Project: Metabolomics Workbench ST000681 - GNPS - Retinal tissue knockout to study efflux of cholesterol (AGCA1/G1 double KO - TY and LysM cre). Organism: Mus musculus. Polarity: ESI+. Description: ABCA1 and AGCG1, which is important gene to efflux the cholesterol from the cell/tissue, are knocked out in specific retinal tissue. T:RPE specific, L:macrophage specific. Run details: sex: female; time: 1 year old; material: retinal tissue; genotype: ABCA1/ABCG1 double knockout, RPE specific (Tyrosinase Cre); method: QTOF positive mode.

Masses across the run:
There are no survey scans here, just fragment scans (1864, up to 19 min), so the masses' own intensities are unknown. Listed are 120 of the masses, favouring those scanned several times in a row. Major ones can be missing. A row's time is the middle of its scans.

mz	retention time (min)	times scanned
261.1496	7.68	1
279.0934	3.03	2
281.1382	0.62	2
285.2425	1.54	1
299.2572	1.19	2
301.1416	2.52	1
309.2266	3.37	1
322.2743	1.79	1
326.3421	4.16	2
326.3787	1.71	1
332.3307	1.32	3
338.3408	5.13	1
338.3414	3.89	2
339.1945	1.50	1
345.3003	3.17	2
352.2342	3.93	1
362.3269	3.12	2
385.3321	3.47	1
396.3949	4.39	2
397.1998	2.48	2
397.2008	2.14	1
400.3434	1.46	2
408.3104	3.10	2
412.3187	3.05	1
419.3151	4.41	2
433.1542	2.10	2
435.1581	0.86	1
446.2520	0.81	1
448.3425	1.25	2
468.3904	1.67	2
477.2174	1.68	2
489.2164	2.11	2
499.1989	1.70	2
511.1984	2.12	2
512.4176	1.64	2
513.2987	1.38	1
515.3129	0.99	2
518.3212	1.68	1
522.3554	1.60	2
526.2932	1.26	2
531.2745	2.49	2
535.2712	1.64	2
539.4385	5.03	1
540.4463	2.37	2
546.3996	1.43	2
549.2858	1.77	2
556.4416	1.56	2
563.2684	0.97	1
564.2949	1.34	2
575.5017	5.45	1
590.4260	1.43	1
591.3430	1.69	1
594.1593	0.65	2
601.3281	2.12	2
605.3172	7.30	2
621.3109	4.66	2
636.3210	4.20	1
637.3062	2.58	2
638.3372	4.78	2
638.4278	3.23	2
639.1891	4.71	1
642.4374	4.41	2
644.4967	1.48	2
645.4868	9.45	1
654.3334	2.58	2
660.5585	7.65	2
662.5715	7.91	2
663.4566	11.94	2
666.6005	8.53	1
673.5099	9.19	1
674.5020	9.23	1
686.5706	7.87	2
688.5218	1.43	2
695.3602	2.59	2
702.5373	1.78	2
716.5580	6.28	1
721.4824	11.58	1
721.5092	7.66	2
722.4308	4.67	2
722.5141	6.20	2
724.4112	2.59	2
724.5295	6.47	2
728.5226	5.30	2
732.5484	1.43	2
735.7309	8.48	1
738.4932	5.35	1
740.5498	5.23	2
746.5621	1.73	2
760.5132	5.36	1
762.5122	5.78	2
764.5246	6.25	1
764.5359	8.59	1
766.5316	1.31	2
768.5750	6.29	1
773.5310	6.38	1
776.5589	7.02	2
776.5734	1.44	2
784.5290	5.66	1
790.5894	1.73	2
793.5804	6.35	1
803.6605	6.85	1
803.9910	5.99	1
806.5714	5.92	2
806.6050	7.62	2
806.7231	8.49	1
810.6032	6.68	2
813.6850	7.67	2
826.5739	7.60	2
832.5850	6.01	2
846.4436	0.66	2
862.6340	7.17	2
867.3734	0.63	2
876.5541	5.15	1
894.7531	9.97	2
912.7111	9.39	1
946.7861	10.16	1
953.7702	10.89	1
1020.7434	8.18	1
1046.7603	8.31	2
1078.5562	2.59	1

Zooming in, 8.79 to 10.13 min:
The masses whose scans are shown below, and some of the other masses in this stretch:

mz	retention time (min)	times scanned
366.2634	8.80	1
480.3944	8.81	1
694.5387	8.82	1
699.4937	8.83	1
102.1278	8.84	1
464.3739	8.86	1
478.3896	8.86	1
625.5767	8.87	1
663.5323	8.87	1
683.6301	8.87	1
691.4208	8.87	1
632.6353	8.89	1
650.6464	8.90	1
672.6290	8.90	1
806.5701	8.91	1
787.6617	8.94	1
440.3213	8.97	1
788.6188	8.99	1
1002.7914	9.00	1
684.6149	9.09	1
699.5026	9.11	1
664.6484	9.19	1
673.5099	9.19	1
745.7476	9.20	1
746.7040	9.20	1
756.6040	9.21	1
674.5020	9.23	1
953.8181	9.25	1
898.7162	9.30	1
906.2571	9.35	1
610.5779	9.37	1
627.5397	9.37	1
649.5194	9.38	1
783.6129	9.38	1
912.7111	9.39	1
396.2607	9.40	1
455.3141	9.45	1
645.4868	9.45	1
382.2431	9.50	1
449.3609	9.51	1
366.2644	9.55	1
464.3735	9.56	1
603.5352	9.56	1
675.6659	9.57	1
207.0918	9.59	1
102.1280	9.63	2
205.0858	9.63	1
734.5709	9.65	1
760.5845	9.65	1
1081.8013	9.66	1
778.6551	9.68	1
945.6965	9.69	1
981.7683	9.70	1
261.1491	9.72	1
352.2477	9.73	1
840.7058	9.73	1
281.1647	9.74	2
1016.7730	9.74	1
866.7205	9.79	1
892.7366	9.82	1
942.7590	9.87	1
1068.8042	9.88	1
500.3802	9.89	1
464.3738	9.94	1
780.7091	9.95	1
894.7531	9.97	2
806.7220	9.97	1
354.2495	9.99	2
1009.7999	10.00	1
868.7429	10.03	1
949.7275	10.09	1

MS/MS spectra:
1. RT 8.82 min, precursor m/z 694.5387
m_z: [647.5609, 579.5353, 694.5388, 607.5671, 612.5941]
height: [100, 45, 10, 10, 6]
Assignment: Ion formula C37H77NO8P+; adduct and structure open. A better scan would help confirm this. Much of the strong signal is not assigned to this ion.

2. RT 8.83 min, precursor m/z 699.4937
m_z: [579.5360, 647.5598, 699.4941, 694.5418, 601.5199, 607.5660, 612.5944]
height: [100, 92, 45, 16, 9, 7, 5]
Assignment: Ion formula probably C37H73NaO8P+. This ion alone may not settle the call.

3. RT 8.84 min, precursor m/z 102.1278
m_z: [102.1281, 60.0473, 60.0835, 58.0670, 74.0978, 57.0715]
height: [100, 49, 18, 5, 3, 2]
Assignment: Ion formula probably C6H16N+.

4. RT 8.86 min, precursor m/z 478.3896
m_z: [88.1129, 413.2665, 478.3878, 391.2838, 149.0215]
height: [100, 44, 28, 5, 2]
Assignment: Ion formula probably C29H52NO4+. A better scan would help confirm this. Confidence 0.81.
Peaks: 88.1129 C5H14N+; 391.2838 C24H39O4+ (loss of C5H13N); 478.3878 C29H52NO4+ precursor

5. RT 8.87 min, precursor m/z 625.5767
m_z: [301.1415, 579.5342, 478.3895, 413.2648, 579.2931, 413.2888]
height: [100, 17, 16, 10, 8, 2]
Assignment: Ion formula C39H77O5+; adduct and structure open.

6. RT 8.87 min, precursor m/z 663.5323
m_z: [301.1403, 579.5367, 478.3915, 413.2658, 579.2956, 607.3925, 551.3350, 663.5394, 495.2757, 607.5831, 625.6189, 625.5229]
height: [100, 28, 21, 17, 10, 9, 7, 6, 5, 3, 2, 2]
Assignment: Ion formula probably C39H76KO5+.
Peaks: 301.1403 C13H26KO5+; 413.2658 C21H42KO5+; 579.5367 C37H71O4+ (loss of C2H5KO); 663.5394 C39H76KO5+ precursor

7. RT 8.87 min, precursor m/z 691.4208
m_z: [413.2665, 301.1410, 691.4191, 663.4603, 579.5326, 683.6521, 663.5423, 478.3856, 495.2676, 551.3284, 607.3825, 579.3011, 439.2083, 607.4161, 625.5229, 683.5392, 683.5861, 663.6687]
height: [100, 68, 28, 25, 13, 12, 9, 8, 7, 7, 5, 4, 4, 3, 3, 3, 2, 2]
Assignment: C40H60NaO8+; most likely C40H60O8 as [M+Na]+. No structure assigned. Confidence 0.76.
Peaks: 301.1410 C16H22NaO4+; 439.2083 C24H32NaO6+; 691.4191 C40H60NaO8+ precursor
Chance of each structure for C40H60O8 [M+Na]+: CCC(C)C(=O)c1c(O)c(CC=C(C)C)c(O)c(C(CCCCC(C)C)c2c(O)c(CC=C(C)C)c(O)c(C(O)C(C)CC)c2O)c1O (in silico): 16%; none of these: 84%

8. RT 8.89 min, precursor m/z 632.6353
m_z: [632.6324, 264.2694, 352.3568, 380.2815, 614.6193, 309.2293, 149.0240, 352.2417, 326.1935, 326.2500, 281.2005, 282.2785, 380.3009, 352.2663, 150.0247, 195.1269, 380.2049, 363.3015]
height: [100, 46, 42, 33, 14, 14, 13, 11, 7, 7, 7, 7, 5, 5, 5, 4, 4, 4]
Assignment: Ion formula probably C42H82NO2+.

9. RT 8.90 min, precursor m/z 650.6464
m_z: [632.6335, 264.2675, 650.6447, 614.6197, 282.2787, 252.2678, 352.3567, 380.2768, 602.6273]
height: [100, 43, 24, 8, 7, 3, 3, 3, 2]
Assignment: The fragments point to ceramide: Cer 18:1;O2/24:0, C42H83NO3, [M+H]+.
Peaks: 264.2675 C18H34N+; 282.2787 C18H36NO+; 614.6197 C42H80NO+ (loss of 2 H2O); 632.6335 C42H82NO2+ (loss of H2O); 650.6447 C42H84NO3+ precursor

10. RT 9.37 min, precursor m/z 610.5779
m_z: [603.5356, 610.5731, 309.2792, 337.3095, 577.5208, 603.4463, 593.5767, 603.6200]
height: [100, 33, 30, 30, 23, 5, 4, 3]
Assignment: Ion formula probably C38H76NO4+. Much of the strong signal is not assigned to this ion.

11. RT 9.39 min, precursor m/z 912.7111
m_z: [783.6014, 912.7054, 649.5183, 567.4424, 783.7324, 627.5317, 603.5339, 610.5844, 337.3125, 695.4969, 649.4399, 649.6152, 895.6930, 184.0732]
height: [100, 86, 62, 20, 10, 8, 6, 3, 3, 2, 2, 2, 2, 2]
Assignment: Ion formula probably C59H94NO6+. A better scan would help confirm this.

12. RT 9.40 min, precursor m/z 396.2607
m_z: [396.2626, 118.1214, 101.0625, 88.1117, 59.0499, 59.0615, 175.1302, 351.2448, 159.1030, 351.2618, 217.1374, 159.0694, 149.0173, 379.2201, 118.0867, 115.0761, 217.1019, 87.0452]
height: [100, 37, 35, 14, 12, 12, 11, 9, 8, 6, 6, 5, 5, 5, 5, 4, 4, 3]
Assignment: Small ions: 118.0867 C5H12NO2+, 115.0761 C6H11O2+, 88.1117 C5H14N+, 59.0499 C3H7O+.

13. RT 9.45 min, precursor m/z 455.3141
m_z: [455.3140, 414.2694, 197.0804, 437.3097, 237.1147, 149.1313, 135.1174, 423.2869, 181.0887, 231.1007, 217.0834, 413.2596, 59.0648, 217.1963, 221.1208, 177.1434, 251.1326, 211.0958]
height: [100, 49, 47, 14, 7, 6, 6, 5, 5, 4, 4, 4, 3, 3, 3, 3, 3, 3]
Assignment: Neutral losses: CH4O to 423.2869. Small ions: 135.1174 C10H15+.

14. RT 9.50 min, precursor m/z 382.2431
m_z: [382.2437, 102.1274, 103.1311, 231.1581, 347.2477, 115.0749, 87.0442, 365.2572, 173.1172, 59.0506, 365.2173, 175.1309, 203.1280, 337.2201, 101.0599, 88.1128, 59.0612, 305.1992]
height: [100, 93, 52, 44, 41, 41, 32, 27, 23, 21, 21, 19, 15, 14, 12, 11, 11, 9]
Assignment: Neutral losses: CH3NO to 337.2201. Small ions: 102.1274 C6H16N+, 101.0599 C5H9O2+, 88.1128 C5H14N+, 87.0442 C4H7O2+, 59.0612 C2H7N2+.

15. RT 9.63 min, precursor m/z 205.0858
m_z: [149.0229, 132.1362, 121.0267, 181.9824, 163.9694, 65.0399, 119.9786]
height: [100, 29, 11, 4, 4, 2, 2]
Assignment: Tentatively Monobutyl phthalate, CCCCOC(=O)c1ccccc1C(=O)O (C12H14O4, [M+H-H2O]+). Confidence 0.67. Class: Benzene and substituted derivatives. A better scan would help confirm this.
Peaks: 149.0229 C8H5O3+ (loss of C4H8)
Chance of each structure for C12H14O4 [M+H-H2O]+: Monobutyl phthalate, CCCCOC(=O)c1ccccc1C(=O)O: 67%; none of these: 33%

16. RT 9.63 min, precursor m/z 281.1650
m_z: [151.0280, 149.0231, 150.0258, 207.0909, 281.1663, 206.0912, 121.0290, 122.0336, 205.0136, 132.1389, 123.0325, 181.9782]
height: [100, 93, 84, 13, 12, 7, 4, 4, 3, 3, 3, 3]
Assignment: Ion formula probably C16H23O4+. The selected precursor is its M+2 isotope peak.

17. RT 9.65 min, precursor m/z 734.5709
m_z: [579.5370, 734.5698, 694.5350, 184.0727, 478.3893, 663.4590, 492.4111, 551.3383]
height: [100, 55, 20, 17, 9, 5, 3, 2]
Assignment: C40H81NO8P+; most likely C40H80NO8P as [M+H]+. No structure assigned. Confidence 0.97.
Peaks: 184.0727 C5H15NO4P+; 579.5370 C37H71O4+; 694.5350 C37H77NO8P+ (loss of C3H4); 734.5698 C40H81NO8P+ precursor

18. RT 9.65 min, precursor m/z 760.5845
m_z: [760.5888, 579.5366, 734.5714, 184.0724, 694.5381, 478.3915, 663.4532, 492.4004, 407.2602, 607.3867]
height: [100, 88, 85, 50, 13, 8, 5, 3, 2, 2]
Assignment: phosphatidylcholine; PC 34:1; C42H82NO8P; [M+H]+.
Peaks: 184.0724 C5H15NO4P+; 694.5381 C37H77NO8P+ (loss of C5H6); 734.5714 C40H81NO8P+ (loss of C2H2); 760.5888 C42H83NO8P+ precursor

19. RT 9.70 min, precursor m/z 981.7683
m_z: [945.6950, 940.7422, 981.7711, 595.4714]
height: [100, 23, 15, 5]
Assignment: Ion formula probably C63H101N2O6+. This ion alone may not settle the call. Much of the strong signal is not assigned to this ion.

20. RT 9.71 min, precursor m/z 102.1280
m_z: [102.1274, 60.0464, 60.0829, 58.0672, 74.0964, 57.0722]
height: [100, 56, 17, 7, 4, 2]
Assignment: Ion formula probably C6H16N+.

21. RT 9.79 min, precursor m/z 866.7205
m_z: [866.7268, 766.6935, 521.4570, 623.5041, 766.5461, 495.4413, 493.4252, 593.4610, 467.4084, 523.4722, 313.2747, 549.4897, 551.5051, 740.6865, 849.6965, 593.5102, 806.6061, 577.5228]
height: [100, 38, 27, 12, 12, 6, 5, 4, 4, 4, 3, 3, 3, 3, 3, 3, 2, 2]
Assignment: Ion formula probably C55H96NO6+. Confidence 0.89. Class: Glycerolipids.
Peaks: 313.2747 C19H37O3+; 467.4084 C29H55O4+; 493.4252 C31H57O4+; 495.4413 C31H59O4+; 521.4570 C33H61O4+; 523.4722 C33H63O4+; 593.5102 C37H69O5+; 623.5041 C41H67O4+; 766.6935 C47H92NO6+; 849.6965 C55H93O6+ (loss of NH3); 866.7268 C55H96NO6+ precursor

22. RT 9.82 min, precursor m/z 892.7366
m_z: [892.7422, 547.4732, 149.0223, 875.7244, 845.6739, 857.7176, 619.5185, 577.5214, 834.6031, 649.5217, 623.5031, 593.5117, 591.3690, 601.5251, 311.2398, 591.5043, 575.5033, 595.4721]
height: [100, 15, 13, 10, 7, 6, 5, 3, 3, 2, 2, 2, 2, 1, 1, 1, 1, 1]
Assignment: Ion formula probably C57H98NO6+. Confidence 0.75.
Peaks: 149.0223 C8H5O3+; 547.4732 C35H63O4+; 575.5033 C37H67O4+; 593.5117 C37H69O5+; 595.4721 C39H63O4+; 619.5185 C38H69NO5+•; 623.5031 C41H67O4+; 649.5217 C43H69O4+; 892.7422 C57H98NO6+ precursor

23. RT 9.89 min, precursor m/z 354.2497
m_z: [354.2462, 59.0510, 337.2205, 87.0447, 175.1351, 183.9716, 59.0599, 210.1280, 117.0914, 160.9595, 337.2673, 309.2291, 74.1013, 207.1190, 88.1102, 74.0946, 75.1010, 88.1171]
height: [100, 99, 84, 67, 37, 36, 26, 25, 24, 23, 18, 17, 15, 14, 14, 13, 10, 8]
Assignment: Ion formula probably C16H36NO7+. The call may need more than this one scan.

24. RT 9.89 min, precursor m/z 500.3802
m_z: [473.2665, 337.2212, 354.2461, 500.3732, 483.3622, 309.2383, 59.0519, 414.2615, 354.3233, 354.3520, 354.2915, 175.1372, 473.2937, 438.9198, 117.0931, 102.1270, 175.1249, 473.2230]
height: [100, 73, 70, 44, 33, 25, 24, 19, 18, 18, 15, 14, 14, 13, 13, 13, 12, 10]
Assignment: Ion formula probably C24H54NO9+. The call may need more than this one scan. Much of the strong signal is not assigned to this ion.

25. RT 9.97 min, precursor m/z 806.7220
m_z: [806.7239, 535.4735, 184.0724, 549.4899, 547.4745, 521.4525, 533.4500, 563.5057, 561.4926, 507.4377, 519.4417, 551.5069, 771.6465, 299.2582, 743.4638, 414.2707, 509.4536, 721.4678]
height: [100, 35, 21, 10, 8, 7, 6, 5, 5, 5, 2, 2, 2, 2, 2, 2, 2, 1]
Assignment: [M+NH4]+ of TG 47:2, C50H92O6 (rule-based lipid annotation).
Peaks: 299.2582 C18H35O3+; 507.4377 C32H59O4+; 509.4536 C32H61O4+; 519.4417 C33H59O4+; 535.4735 C34H63O4+; 547.4745 C35H63O4+; 549.4899 C35H65O4+; 563.5057 C36H67O4+; 806.7239 C50H96NO6+ precursor

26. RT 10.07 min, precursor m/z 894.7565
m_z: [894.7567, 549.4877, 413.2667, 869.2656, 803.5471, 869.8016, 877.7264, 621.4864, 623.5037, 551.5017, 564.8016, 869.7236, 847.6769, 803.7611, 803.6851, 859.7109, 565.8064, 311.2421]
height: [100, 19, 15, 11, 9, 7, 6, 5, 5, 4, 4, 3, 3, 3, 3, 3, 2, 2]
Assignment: [M+NH4]+ of TG 54:7, C57H96O6 (rule-based lipid annotation).
Peaks: 413.2667 C26H37O4+; 549.4877 C35H65O4+; 551.5017 C35H67O4+; 621.4864 C41H65O4+; 623.5037 C41H67O4+; 803.7611 C56H99O2+ (loss of CHNO4); 877.7264 C57H97O6+ (loss of NH3); 894.7567 C57H100NO6+ precursor

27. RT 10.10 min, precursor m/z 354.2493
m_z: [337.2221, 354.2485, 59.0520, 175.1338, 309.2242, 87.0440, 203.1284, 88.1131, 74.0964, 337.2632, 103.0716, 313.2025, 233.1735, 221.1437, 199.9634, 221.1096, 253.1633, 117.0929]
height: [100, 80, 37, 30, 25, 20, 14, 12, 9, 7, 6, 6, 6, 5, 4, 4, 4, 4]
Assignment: Ion formula probably C16H36NO7+. The call may need more than this one scan. Confidence 0.60.
Peaks: 87.0440 C4H7O2+; 233.1735 C12H25O4+; 337.2221 C16H33O7+ (loss of NH3); 354.2485 C16H36NO7+ precursor

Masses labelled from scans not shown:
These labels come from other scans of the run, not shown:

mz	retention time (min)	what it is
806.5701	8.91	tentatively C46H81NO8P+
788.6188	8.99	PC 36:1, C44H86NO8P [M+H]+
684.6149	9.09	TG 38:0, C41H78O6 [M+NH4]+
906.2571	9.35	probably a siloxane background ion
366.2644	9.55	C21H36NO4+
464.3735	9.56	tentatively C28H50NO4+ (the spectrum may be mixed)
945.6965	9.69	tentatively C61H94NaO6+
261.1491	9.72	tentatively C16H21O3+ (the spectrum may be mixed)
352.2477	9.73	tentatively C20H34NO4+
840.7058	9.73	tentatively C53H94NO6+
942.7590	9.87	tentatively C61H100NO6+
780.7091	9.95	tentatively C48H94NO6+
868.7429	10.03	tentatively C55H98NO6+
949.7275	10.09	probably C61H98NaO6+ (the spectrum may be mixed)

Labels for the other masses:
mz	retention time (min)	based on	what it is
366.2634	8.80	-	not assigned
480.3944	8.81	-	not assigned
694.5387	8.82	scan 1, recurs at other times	probably C37H77NO8P+ (the spectrum may be mixed) (perhaps background, or a peak's tail)
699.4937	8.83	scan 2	tentatively C37H73NaO8P+
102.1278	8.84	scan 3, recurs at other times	tentatively C6H16N+ (perhaps background, or a peak's tail)
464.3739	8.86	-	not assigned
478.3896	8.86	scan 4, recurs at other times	tentatively C29H52NO4+ (perhaps background, or a peak's tail)
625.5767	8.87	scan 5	probably C39H77O5+
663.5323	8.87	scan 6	tentatively C39H76KO5+
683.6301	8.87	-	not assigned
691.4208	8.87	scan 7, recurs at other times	probably C40H60O8 [M+Na]+ (perhaps background, or a peak's tail)
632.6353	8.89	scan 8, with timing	probably [M+H-H2O]+ of the molecule that gives 650.6464 (Cer 18:1;O2/24:0)
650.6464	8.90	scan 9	Cer 18:1;O2/24:0, C42H83NO3 [M+H]+
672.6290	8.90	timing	probably [M+Na]+ of the molecule that gives 650.6464 (Cer 18:1;O2/24:0)
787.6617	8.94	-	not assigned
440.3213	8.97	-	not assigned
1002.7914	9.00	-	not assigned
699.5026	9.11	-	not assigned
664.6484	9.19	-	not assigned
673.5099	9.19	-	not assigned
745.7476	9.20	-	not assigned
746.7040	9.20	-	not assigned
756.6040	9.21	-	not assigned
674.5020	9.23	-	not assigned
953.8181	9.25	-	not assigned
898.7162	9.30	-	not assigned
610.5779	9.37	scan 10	tentatively C38H76NO4+ (the spectrum may be mixed)
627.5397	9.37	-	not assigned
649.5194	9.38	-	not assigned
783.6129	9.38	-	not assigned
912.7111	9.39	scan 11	tentatively C59H94NO6+
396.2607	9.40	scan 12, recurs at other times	not assigned (perhaps background, or a peak's tail)
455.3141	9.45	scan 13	not assigned
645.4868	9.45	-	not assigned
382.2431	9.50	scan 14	not assigned
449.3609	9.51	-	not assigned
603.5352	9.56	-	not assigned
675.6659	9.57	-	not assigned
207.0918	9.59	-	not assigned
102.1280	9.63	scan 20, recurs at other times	tentatively C6H16N+ (perhaps background, or a peak's tail)
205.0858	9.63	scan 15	tentatively Monobutyl phthalate, C12H14O4 [M+H-H2O]+, usually a lab contaminant
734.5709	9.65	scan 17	probably C40H80NO8P [M+H]+
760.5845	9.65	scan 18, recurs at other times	PC 34:1, C42H82NO8P [M+H]+ (perhaps background, or a peak's tail)
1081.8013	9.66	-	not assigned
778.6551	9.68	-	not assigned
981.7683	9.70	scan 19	tentatively C63H101N2O6+ (the spectrum may be mixed)
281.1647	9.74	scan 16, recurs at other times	perhaps an isotope peak of C16H23O4+ (perhaps background, or a peak's tail)
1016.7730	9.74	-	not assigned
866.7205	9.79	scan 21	tentatively C55H96NO6+
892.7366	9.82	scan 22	tentatively C57H98NO6+
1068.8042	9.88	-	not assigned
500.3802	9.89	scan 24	tentatively C24H54NO9+ (the spectrum may be mixed)
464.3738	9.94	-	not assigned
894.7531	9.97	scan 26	TG 54:7, C57H96O6 [M+NH4]+
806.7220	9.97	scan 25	TG 47:2, C50H92O6 [M+NH4]+
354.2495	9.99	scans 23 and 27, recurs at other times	tentatively C16H36NO7+ (perhaps background, or a peak's tail)
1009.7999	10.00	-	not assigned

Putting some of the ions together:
- At 8.90 min, 3 masses probably come from one molecule, Cer 18:1;O2/24:0 (C42H83NO3): 650.6464 [M+H]+, 672.6290 [M+Na]+ and 632.6353 [M+H-H2O]+.